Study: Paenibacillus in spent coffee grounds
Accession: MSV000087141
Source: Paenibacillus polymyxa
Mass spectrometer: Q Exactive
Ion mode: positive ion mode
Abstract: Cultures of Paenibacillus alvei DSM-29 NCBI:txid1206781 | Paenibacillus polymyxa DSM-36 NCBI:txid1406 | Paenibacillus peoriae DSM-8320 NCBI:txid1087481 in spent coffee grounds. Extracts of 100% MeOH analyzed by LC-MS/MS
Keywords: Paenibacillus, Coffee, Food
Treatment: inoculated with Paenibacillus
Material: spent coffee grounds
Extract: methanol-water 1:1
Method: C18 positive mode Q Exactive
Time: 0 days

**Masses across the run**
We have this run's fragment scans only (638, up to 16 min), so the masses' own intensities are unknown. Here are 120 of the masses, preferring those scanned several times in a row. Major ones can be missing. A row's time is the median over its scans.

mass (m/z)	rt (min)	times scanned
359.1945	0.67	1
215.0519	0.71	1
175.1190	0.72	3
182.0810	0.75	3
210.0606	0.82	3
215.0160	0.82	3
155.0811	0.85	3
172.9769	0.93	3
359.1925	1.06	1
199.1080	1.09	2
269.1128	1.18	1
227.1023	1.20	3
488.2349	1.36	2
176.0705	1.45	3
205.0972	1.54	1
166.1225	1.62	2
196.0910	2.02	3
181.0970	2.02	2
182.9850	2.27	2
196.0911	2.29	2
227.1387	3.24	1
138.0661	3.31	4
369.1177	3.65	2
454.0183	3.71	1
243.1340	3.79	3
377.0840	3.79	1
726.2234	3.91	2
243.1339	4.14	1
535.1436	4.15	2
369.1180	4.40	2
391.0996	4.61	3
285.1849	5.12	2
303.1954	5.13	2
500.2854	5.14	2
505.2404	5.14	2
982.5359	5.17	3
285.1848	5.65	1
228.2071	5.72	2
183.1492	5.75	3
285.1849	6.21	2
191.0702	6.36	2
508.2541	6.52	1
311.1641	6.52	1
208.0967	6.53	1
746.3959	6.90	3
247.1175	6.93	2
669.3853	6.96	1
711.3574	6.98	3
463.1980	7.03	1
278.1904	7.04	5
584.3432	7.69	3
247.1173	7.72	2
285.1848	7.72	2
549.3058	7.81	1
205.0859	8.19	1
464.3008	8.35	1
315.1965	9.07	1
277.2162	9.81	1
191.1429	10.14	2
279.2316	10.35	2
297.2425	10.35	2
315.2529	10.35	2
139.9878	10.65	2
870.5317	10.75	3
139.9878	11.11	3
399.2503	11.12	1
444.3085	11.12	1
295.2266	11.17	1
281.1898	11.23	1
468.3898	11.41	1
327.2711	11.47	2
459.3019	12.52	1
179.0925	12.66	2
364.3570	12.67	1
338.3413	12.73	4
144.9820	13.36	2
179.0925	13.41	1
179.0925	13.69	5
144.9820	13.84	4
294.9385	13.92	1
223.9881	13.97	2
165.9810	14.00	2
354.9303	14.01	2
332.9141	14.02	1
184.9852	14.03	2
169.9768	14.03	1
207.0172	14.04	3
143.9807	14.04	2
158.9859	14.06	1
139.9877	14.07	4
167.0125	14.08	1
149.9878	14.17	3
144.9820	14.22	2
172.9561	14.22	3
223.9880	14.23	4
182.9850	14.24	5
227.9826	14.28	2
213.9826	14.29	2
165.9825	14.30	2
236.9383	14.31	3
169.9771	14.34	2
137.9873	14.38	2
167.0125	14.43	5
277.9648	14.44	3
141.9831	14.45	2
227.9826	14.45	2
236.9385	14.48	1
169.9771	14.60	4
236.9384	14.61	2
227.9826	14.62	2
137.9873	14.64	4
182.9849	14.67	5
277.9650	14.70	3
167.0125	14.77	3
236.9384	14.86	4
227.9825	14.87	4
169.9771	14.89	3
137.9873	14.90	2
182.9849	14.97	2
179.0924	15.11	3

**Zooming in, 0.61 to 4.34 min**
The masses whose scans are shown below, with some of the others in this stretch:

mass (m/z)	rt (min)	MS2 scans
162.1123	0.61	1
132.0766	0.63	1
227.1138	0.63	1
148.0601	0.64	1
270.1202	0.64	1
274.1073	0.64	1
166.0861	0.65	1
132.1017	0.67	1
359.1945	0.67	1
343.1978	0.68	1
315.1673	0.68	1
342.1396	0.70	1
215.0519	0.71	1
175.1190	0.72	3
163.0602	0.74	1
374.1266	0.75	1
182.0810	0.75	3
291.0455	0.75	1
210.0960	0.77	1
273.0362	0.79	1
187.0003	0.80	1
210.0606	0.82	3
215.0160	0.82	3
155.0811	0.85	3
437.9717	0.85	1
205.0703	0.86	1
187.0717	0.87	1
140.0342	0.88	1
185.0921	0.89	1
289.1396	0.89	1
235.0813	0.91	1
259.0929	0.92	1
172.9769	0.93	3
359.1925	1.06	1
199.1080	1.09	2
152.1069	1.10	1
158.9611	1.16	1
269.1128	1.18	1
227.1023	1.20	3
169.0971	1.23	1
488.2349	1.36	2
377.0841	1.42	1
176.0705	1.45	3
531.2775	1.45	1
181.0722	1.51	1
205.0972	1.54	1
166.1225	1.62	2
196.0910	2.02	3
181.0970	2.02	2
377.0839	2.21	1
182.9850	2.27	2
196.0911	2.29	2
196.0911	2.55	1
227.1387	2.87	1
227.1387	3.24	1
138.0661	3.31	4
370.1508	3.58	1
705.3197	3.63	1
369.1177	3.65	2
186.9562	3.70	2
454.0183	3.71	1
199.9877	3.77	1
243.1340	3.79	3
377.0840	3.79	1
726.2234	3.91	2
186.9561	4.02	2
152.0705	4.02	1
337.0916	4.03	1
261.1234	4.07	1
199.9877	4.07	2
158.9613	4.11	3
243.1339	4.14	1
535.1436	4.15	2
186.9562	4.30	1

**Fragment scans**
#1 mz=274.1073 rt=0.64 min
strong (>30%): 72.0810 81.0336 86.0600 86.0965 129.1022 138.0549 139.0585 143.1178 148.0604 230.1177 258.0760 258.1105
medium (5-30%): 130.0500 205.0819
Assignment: Best ion formula, uncertain: C15H16NO4+.

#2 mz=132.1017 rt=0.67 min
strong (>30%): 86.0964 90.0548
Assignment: Tentatively Leucine, CC(C)CC(N)C(=O)O or a related isomer (C6H13NO2, [M+H]+). Confidence 0.56. Likely class: Carboxylic acids and derivatives.
Peak assignments:
- 86.0964 = C5H12N+ (loss of CH2O2)
- 90.0548 = C3H8NO2+ (loss of C3H6)

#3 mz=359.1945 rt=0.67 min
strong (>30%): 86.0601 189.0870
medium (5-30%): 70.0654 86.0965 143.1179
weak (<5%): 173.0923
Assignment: Fragments with one fitting formula: 143.1179 C7H15N2O+, 86.0965 C5H12N+, 86.0601 C4H8NO+, 70.0654 C4H8N+. Formula: undetermined. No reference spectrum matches.

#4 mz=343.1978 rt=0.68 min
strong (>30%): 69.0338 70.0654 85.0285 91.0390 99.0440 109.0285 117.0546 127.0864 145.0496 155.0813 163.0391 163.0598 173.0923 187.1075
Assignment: C15H27N4O5+; most likely C15H26N4O5 as [M+H]+. No structure assigned. This scan alone may not settle the call. Confidence 0.78.
Peak assignments:
- 69.0338 = C4H5O+
- 70.0654 = C4H8N+
- 85.0285 = C4H5O2+
- 91.0390 = C3H7O3+
- 99.0440 = C5H7O2+
- 109.0285 = C6H5O2+
- 117.0546 = C5H9O3+
- 127.0864 = C6H11N2O+
- 145.0496 = C6H9O4+
- 155.0813 = C7H11N2O2+
- 163.0391 = C9H7O3+
- 163.0598 = C6H11O5+
- 173.0923 = C7H13N2O3+
- 187.1075 = C8H15N2O3+
Candidates for C15H26N4O5 [M+H]+, with the chance of each:
- CC(NC(=O)C1CCCN1C(=O)CNC(=O)C(N)C(C)C)C(=O)O (in silico): 0.16
- something else: 0.84

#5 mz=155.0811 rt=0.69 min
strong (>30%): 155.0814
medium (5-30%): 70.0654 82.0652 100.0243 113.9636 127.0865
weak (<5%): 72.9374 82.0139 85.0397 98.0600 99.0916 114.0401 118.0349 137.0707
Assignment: Likely Cyclo-prolylglycine, O=C1NCC(=O)N2CCCC12 or a close isomer (C7H10N2O2, [M+H]+). Confidence 0.77. Likely class: Carboxylic acids and derivatives.
Peak assignments:
- 70.0654 = C4H8N+ (loss of C3H3NO2)
- 82.0652 = C5H8N+ (loss of C2H3NO2)
- 85.0397 = C3H5N2O+ (loss of C4H6O)
- 98.0600 = C5H8NO+ (loss of C2H3NO)
- 99.0916 = C5H11N2+ (loss of C2O2)
- 127.0865 = C6H11N2O+ (loss of CO)
- 137.0707 = C7H9N2O+ (loss of H2O)
- 155.0814 = precursor

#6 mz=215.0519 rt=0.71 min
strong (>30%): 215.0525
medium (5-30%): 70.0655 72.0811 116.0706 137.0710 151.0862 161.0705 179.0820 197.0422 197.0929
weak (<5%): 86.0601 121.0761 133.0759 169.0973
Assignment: Losses from the precursor: H2O to 197.0422. Formula: undetermined. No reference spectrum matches.

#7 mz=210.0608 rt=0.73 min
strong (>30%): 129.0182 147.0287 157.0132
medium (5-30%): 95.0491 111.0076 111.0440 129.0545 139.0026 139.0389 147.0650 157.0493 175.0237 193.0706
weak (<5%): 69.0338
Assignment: C6H8O7, seen as [M+NH4]+. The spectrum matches Citric acid, O=C(O)CC(O)(CC(=O)O)C(=O)O (MSI level 2). Isomers are not excluded. Compound class: Organic acids and derivatives > Carboxylic acids and derivatives.
Peak assignments:
- 69.0338 = C4H5O+
- 111.0076 = C5H3O3+
- 129.0182 = C5H5O4+
- 147.0287 = C5H7O5+ (loss of CH5NO2)
- 157.0132 = C6H5O5+ (loss of 2 H2O + NH3)
- 175.0237 = C6H7O6+ (loss of H2O + NH3)

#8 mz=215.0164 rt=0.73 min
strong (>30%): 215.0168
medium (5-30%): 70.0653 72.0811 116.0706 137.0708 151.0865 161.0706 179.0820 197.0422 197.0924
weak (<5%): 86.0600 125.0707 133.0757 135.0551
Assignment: Appears at about the same time as scan 7, and the two masses fit one molecule, C6H8O7, as [M+NH4]+ there and [M+Na]+ here. Without that clue: Likely inorganic or metal-containing ion. This scan alone may not settle the call. Confidence 0.78.

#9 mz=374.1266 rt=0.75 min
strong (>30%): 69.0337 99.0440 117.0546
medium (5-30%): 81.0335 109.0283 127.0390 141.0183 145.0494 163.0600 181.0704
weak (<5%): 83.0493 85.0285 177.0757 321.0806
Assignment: Candidate ion formulas, none certain: C16H24NO7S+ 0.89. If C16H24NO7S+: assigned product ions: 181.0704 C6H13O6+, 163.0600 C6H11O5+, 145.0494 C6H9O4+, 141.0183 C6H5O4+, 127.0390 C6H7O3+, 117.0546 C5H9O3+, 109.0283 C6H5O2+, 99.0440 C5H7O2+, 81.0335 C5H5O+, 69.0337 C4H5O+. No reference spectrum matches.

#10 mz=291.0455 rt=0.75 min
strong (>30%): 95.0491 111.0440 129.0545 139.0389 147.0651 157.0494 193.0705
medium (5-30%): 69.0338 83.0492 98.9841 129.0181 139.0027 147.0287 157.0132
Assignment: Fragments with one fitting formula: 157.0494 C7H9O4+, 157.0132 C6H5O5+, 147.0651 C6H11O4+, 147.0287 C5H7O5+, 139.0389 C7H7O3+, 129.0545 C6H9O3+, 129.0181 C5H5O4+, 111.0440 C6H7O2+, 95.0491 C6H7O+, 83.0492 C5H7O+, 69.0338 C4H5O+. Formula: undetermined. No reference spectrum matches.

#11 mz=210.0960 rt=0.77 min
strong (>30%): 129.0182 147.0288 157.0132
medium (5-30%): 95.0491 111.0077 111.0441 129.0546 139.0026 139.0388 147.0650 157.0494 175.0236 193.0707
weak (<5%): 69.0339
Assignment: Losses from the precursor: NH3 to 193.0707. Fragments with one fitting formula: 147.0650 C6H11O4+, 95.0491 C6H7O+. Formula: undetermined. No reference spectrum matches.

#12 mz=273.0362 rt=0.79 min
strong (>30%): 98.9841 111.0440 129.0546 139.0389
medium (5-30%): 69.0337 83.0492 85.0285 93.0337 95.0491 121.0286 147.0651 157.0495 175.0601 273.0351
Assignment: Ion formula C7H14O9P+; adduct and structure open. Confidence 0.99.
Peak assignments:
- 69.0337 = C4H5O+
- 83.0492 = C5H7O+
- 85.0285 = C4H5O2+
- 93.0337 = C6H5O+
- 95.0491 = C6H7O+
- 98.9841 = H4O4P+
- 111.0440 = C6H7O2+
- 121.0286 = C7H5O2+
- 129.0546 = C6H9O3+
- 139.0389 = C7H7O3+
- 147.0651 = C6H11O4+
- 175.0601 = C7H11O5+ (loss of H3PO4)
- 273.0351 = precursor

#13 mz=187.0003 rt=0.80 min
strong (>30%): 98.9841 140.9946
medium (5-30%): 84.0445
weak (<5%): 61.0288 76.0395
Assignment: [M+H]+ of C3H7O7P, probably 3-phosphoglyceric acid, O=C(O)C(O)COP(=O)(O)O. Confidence 0.72. Likely class: Organooxygen compounds.
Peak assignments:
- 61.0288 = C2H5O2+
- 98.9841 = H4O4P+ (loss of C3H4O3)
- 140.9946 = C2H6O5P+ (loss of CH2O2)
Candidates for C3H7O7P [M+H]+, with the chance of each:
- 3-phosphoglyceric acid, O=C(O)C(O)COP(=O)(O)O: 0.72
- 2-phosphoglyceric acid, O=C(O)C(CO)OP(=O)(O)O: 0.07
- something else: 0.21

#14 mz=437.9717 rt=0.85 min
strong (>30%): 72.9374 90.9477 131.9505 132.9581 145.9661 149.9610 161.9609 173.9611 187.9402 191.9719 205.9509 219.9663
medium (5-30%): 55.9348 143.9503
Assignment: Likely inorganic or metal-containing ion. Confidence 0.80.

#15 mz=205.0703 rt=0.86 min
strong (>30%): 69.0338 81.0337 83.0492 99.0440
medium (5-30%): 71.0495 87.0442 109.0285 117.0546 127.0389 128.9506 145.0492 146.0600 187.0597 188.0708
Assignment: C8H13O6+; most likely C8H12O6 as [M+H]+. No structure assigned. Confidence 0.86.
Peak assignments:
- 69.0338 = C4H5O+
- 71.0495 = C4H7O+
- 81.0337 = C5H5O+
- 83.0492 = C5H7O+
- 87.0442 = C4H7O2+
- 99.0440 = C5H7O2+
- 109.0285 = C6H5O2+
- 117.0546 = C5H9O3+ (loss of C3H4O3)
- 127.0389 = C6H7O3+ (loss of C2H6O3)
- 145.0492 = C6H9O4+ (loss of C2H4O2)
- 187.0597 = C8H11O5+ (loss of H2O)

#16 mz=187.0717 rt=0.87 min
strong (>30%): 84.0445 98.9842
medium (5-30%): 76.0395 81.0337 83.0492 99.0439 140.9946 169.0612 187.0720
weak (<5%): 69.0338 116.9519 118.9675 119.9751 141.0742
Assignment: Ion formula C7H11N2O4+; adduct and structure open. Confidence 1.00. Likely class: Carboxylic acids and derivatives.
Peak assignments:
- 76.0395 = C2H6NO2+
- 81.0337 = C5H5O+
- 83.0492 = C5H7O+
- 84.0445 = C4H6NO+
- 99.0439 = C5H7O2+ (loss of C2H4N2O2)
- 169.0612 = C7H9N2O3+ (loss of H2O)
- 187.0720 = precursor

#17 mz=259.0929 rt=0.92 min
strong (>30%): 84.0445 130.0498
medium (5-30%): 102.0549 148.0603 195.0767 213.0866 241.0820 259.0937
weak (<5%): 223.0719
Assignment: Tentatively Glu-glu, NC(CCC(=O)O)C(=O)NC(CCC(=O)O)C(=O)O or a related isomer (C10H16N2O7, [M+H-H2O]+). Confidence 0.54. Likely class: Carboxylic acids and derivatives.
Peak assignments:
- 84.0445 = C4H6NO+
- 102.0549 = C4H8NO2+
- 130.0498 = C5H8NO3+
- 148.0603 = C5H10NO4+
- 195.0767 = C9H11N2O3+ (loss of CH2O2 + H2O)
- 213.0866 = C9H13N2O4+ (loss of CH2O2)
- 223.0719 = C10H11N2O4+ (loss of 2 H2O)
- 241.0820 = C10H13N2O5+ (loss of H2O)
- 259.0937 = precursor

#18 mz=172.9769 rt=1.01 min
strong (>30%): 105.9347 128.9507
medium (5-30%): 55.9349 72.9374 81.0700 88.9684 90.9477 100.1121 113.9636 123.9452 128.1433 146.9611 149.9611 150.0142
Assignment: Likely inorganic or metal-containing ion. Confidence 0.80.

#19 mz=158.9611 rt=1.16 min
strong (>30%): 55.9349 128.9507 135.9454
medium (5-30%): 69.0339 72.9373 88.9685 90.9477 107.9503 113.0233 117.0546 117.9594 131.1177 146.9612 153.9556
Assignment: Likely inorganic or metal-containing ion. Confidence 0.80.

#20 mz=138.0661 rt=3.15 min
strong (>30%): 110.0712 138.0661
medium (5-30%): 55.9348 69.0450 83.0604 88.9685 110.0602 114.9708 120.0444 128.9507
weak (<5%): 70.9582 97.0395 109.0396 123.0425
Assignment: Ion formula C6H8N3O+; adduct and structure open. Confidence 1.00.
Peak assignments:
- 69.0450 = C3H5N2+ (loss of C3H3NO)
- 83.0604 = C4H7N2+ (loss of C2HNO)
- 97.0395 = C4H5N2O+ (loss of C2H3N)
- 109.0396 = C5H5N2O+ (loss of CH3N)
- 110.0712 = C5H8N3+ (loss of CO)
- 138.0661 = precursor

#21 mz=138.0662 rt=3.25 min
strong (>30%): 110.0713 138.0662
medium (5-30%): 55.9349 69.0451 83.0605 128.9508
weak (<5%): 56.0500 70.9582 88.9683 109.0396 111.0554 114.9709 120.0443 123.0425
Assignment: Ion formula C6H8N3O+; adduct and structure open. Confidence 1.00.
Peak assignments:
- 56.0500 = C3H6N+ (loss of C3H2N2O)
- 69.0451 = C3H5N2+ (loss of C3H3NO)
- 83.0605 = C4H7N2+ (loss of C2HNO)
- 109.0396 = C5H5N2O+ (loss of CH3N)
- 110.0713 = C5H8N3+ (loss of CO)
- 111.0554 = C5H7N2O+ (loss of HCN)
- 138.0662 = precursor

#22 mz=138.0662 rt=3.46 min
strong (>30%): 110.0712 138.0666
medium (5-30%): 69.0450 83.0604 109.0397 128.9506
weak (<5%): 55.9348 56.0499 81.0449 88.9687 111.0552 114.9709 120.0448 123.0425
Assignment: Ion formula C6H8N3O+; adduct and structure open. Confidence 1.00.
Peak assignments:
- 56.0499 = C3H6N+ (loss of C3H2N2O)
- 69.0450 = C3H5N2+ (loss of C3H3NO)
- 83.0604 = C4H7N2+ (loss of C2HNO)
- 109.0397 = C5H5N2O+ (loss of CH3N)
- 110.0712 = C5H8N3+ (loss of CO)
- 111.0552 = C5H7N2O+ (loss of HCN)
- 123.0425 = C5H5N3O+•
- 138.0666 = precursor

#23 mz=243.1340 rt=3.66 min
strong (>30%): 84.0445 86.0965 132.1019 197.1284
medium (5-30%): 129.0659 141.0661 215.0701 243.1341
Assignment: C11H19N2O4+; most likely C11H18N2O4 as [M+H]+. No structure assigned. Confidence 0.82. Likely class: Carboxylic acids and derivatives.
Peak assignments:
- 84.0445 = C4H6NO+
- 86.0965 = C5H12N+
- 129.0659 = C5H9N2O2+
- 132.1019 = C6H14NO2+
- 141.0661 = C6H9N2O2+
- 197.1284 = C10H17N2O2+ (loss of CH2O2)
- 243.1341 = precursor
Candidates for C11H18N2O4 [M+H]+, with the chance of each:
- 3-(5-butan-2-yl-3,6-dioxopiperazin-2-yl)propanoic acid, CCC(C)C1NC(=O)C(CCC(=O)O)NC1=O: 0.07
- PyroglutamylIsoleucine, CCC(C)C(NC(=O)C1CCC(=O)N1)C(=O)O: 0.06
- Pyroglutamylleucine, CC(C)CC(NC(=O)C1CCC(=O)N1)C(=O)O: 0.05
- something else: 0.82

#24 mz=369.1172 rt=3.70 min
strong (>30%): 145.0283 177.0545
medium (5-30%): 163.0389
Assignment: [M+H]+ of C17H20O9; best candidate, uncertain: 3-O-Feruloylquinic acid, COc1cc(C=CC(=O)OC2CC(O)(C(=O)O)CC(O)C2O)ccc1O. Confidence 0.68.
Peak assignments:
- 145.0283 = C9H5O2+
- 163.0389 = C9H7O3+
- 177.0545 = C10H9O3+
Candidates for C17H20O9 [M+H]+, with the chance of each:
- 3-O-Feruloylquinic acid, COc1cc(C=CC(=O)OC2CC(O)(C(=O)O)CC(O)C2O)ccc1O: 0.68
- COc1ccc(C=CC(=O)OC2CC(O)(C(=O)O)CC(O)C2O)cc1O: 0.08
- 4-Feruloylquinic acid, COc1cc(C=CC(=O)OC2C(O)CC(O)(C(=O)O)CC2O)ccc1O: 0.04
- something else: 0.20

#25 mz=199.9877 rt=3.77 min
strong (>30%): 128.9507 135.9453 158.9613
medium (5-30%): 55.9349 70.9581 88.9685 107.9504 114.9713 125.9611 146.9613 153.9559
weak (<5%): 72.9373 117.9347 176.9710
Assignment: Likely inorganic or metal-containing ion. Confidence 0.80.

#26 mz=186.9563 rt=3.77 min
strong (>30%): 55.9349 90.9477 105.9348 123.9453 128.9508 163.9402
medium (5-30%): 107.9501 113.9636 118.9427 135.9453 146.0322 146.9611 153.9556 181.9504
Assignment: Likely inorganic or metal-containing ion. Confidence 0.80.

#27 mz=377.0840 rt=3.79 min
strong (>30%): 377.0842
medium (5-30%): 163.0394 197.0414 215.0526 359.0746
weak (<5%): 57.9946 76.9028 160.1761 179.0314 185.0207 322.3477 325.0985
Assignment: [M+Na]+, C16H18O9, O=C(C=Cc1ccc(O)c(O)c1)OC1CC(O)(C(=O)O)CC(O)C1O, Chlorogenic Acid [level 2] A positional isomer or stereoisomer could give the same spectrum. Compound class: Organooxygen compounds.
Peak assignments:
- 163.0394 = C9H7O3+ caffeoyl acylium
- 185.0207 = C9H6NaO3+
- 197.0414 = C7H10NaO5+
- 215.0526 = C7H12NaO6+
- 359.0746 = C16H16NaO8+ (loss of H2O)
- 377.0842 = precursor

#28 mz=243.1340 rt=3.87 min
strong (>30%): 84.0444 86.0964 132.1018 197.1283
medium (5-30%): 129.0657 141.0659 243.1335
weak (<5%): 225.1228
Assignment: C11H19N2O4+; most likely C11H18N2O4 as [M+H]+. No structure assigned. Confidence 0.83. Likely class: Carboxylic acids and derivatives.
Peak assignments:
- 84.0444 = C4H6NO+
- 86.0964 = C5H12N+
- 129.0657 = C5H9N2O2+
- 132.1018 = C6H14NO2+
- 141.0659 = C6H9N2O2+
- 197.1283 = C10H17N2O2+ (loss of CH2O2)
- 225.1228 = C11H17N2O3+ (loss of H2O)
- 243.1335 = precursor
Candidates for C11H18N2O4 [M+H]+, with the chance of each:
- 3-(5-butan-2-yl-3,6-dioxopiperazin-2-yl)propanoic acid, CCC(C)C1NC(=O)C(CCC(=O)O)NC1=O: 0.07
- PyroglutamylIsoleucine, CCC(C)C(NC(=O)C1CCC(=O)N1)C(=O)O: 0.06
- Pyroglutamylleucine, CC(C)CC(NC(=O)C1CCC(=O)N1)C(=O)O: 0.05
- something else: 0.82

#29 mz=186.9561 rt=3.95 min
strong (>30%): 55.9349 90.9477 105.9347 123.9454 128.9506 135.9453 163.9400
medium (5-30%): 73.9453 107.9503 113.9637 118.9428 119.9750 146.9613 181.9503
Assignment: Likely inorganic or metal-containing ion. Confidence 0.80.

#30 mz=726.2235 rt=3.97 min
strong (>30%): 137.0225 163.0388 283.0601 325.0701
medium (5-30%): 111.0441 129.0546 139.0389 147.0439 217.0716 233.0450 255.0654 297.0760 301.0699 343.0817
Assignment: Best ion formula, uncertain: C32H40NO18+. Confidence 0.62.
Peak assignments:
- 111.0441 = C6H7O2+
- 129.0546 = C6H9O3+
- 137.0225 = C7H5O3+
- 139.0389 = C7H7O3+
- 147.0439 = C9H7O2+
- 163.0388 = C9H7O3+
- 233.0450 = C12H9O5+
- 255.0654 = C15H11O4+
- 283.0601 = C16H11O5+
- 297.0760 = C17H13O5+
- 301.0699 = C16H13O6+
- 325.0701 = C18H13O6+
- 343.0817 = C18H15O7+

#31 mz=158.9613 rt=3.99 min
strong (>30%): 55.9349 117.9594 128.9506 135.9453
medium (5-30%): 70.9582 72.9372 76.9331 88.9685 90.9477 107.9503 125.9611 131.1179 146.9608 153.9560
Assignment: Likely salt cluster ion. Confidence 0.80.

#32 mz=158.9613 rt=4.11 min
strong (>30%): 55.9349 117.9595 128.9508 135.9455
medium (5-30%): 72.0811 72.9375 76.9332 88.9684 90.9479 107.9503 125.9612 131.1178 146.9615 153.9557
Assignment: Likely salt cluster ion. Confidence 0.80.

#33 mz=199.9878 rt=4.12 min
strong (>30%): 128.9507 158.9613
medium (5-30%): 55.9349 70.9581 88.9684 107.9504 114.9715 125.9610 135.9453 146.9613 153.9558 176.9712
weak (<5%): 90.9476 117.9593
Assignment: Likely inorganic or metal-containing ion. Confidence 0.80.

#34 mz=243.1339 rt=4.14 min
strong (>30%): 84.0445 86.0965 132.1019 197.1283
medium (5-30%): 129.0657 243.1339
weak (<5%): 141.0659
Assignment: C11H19N2O4+; most likely C11H18N2O4 as [M+H]+. No structure assigned. Confidence 0.82.
Peak assignments:
- 84.0445 = C4H6NO+
- 86.0965 = C5H12N+
- 129.0657 = C5H9N2O2+
- 132.1019 = C6H14NO2+
- 141.0659 = C6H9N2O2+
- 197.1283 = C10H17N2O2+ (loss of CH2O2)
- 243.1339 = precursor
Candidates for C11H18N2O4 [M+H]+, with the chance of each:
- 3-(5-butan-2-yl-3,6-dioxopiperazin-2-yl)propanoic acid, CCC(C)C1NC(=O)C(CCC(=O)O)NC1=O: 0.07
- PyroglutamylIsoleucine, CCC(C)C(NC(=O)C1CCC(=O)N1)C(=O)O: 0.06
- Pyroglutamylleucine, CC(C)CC(NC(=O)C1CCC(=O)N1)C(=O)O: 0.05
- something else: 0.82

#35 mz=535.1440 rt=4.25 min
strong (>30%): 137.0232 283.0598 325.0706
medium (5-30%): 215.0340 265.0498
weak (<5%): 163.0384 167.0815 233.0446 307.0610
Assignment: Best ion formula, uncertain: C25H27O13+. Confidence 0.73.
Peak assignments:
- 137.0232 = C7H5O3+
- 163.0384 = C9H7O3+
- 215.0340 = C12H7O4+
- 265.0498 = C16H9O4+
- 283.0598 = C16H11O5+
- 307.0610 = C18H11O5+
- 325.0706 = C18H13O6+

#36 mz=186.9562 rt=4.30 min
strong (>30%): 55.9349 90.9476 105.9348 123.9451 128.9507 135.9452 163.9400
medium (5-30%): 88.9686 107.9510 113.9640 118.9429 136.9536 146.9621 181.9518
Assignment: Likely inorganic or metal-containing ion. Confidence 0.80.

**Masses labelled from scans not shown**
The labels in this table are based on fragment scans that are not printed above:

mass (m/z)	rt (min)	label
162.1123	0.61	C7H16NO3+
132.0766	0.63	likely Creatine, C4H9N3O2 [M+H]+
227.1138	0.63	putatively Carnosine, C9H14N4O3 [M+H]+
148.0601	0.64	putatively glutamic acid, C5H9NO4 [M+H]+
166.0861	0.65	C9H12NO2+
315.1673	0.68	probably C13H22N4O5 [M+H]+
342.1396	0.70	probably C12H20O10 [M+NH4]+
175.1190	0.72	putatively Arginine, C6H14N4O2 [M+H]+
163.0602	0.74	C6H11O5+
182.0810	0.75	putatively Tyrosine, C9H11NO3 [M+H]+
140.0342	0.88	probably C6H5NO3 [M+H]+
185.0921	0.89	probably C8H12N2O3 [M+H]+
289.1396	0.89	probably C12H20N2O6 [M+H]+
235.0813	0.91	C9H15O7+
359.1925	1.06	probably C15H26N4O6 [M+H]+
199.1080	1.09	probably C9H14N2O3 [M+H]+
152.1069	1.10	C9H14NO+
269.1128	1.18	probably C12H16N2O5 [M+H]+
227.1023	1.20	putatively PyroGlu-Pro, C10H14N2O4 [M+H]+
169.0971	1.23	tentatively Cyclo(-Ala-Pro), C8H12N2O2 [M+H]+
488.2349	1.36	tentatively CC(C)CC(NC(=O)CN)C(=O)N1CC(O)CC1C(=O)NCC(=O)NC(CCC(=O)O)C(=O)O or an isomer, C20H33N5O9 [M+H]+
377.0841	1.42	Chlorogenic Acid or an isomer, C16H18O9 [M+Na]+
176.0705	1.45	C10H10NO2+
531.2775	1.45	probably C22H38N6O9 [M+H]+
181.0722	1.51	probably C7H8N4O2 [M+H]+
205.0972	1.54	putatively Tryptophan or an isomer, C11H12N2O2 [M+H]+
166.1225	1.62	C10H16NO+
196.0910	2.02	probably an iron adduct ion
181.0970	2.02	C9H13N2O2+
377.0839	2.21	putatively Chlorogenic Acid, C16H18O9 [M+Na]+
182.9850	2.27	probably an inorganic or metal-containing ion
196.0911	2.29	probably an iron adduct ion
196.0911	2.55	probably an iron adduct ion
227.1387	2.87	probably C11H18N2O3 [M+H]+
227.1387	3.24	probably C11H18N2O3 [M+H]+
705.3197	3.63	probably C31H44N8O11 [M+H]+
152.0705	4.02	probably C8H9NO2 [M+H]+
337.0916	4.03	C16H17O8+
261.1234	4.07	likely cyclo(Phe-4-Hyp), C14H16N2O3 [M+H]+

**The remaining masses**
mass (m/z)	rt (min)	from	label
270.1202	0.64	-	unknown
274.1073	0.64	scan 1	tentatively C15H16NO4+
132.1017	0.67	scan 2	tentatively Leucine or an isomer, C6H13NO2 [M+H]+
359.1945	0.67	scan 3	unknown
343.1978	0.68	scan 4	probably C15H26N4O5 [M+H]+
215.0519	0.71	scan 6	unknown
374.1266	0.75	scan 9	unknown
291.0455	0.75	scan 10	unknown
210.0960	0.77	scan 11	unknown
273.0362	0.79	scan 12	C7H14O9P+
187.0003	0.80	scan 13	likely 3-phosphoglyceric acid, C3H7O7P [M+H]+
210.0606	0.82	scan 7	putatively Citric acid, C6H8O7 [M+NH4]+
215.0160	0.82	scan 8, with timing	probably [M+Na]+ of the molecule that gives 210.0606 (putatively Citric acid)
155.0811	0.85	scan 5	likely Cyclo-prolylglycine or an isomer, C7H10N2O2 [M+H]+
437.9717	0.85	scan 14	probably an inorganic or metal-containing ion
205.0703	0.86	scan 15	probably C8H12O6 [M+H]+
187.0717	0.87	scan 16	C7H11N2O4+
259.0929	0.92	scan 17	tentatively Glu-glu or an isomer, C10H16N2O7 [M+H-H2O]+
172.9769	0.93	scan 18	probably an inorganic or metal-containing ion
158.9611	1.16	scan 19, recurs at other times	probably an inorganic or metal-containing ion (perhaps background, or a peak's tail)
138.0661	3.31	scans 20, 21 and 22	C6H8N3O+
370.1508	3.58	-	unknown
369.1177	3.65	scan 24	tentatively 3-O-Feruloylquinic acid, C17H20O9 [M+H]+
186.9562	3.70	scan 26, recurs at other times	probably an inorganic or metal-containing ion (perhaps background, or a peak's tail)
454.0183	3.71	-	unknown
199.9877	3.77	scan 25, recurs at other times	probably an inorganic or metal-containing ion (perhaps background, or a peak's tail)
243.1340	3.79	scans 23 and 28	probably C11H18N2O4 [M+H]+
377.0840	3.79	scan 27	putatively Chlorogenic Acid, C16H18O9 [M+Na]+
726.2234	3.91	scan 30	tentatively C32H40NO18+
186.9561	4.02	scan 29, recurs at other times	probably an inorganic or metal-containing ion (perhaps background, or a peak's tail)
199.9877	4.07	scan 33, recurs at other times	probably an inorganic or metal-containing ion (perhaps background, or a peak's tail)
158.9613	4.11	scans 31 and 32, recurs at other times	probably a salt cluster ion (perhaps background, or a peak's tail)
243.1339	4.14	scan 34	probably C11H18N2O4 [M+H]+
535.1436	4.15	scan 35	tentatively C25H27O13+
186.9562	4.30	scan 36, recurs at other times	probably an inorganic or metal-containing ion (perhaps background, or a peak's tail)

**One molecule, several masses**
- At 0.82 min, 2 masses probably come from one molecule, putatively Citric acid (C6H8O7): 210.0606 [M+NH4]+ and 215.0160 [M+Na]+.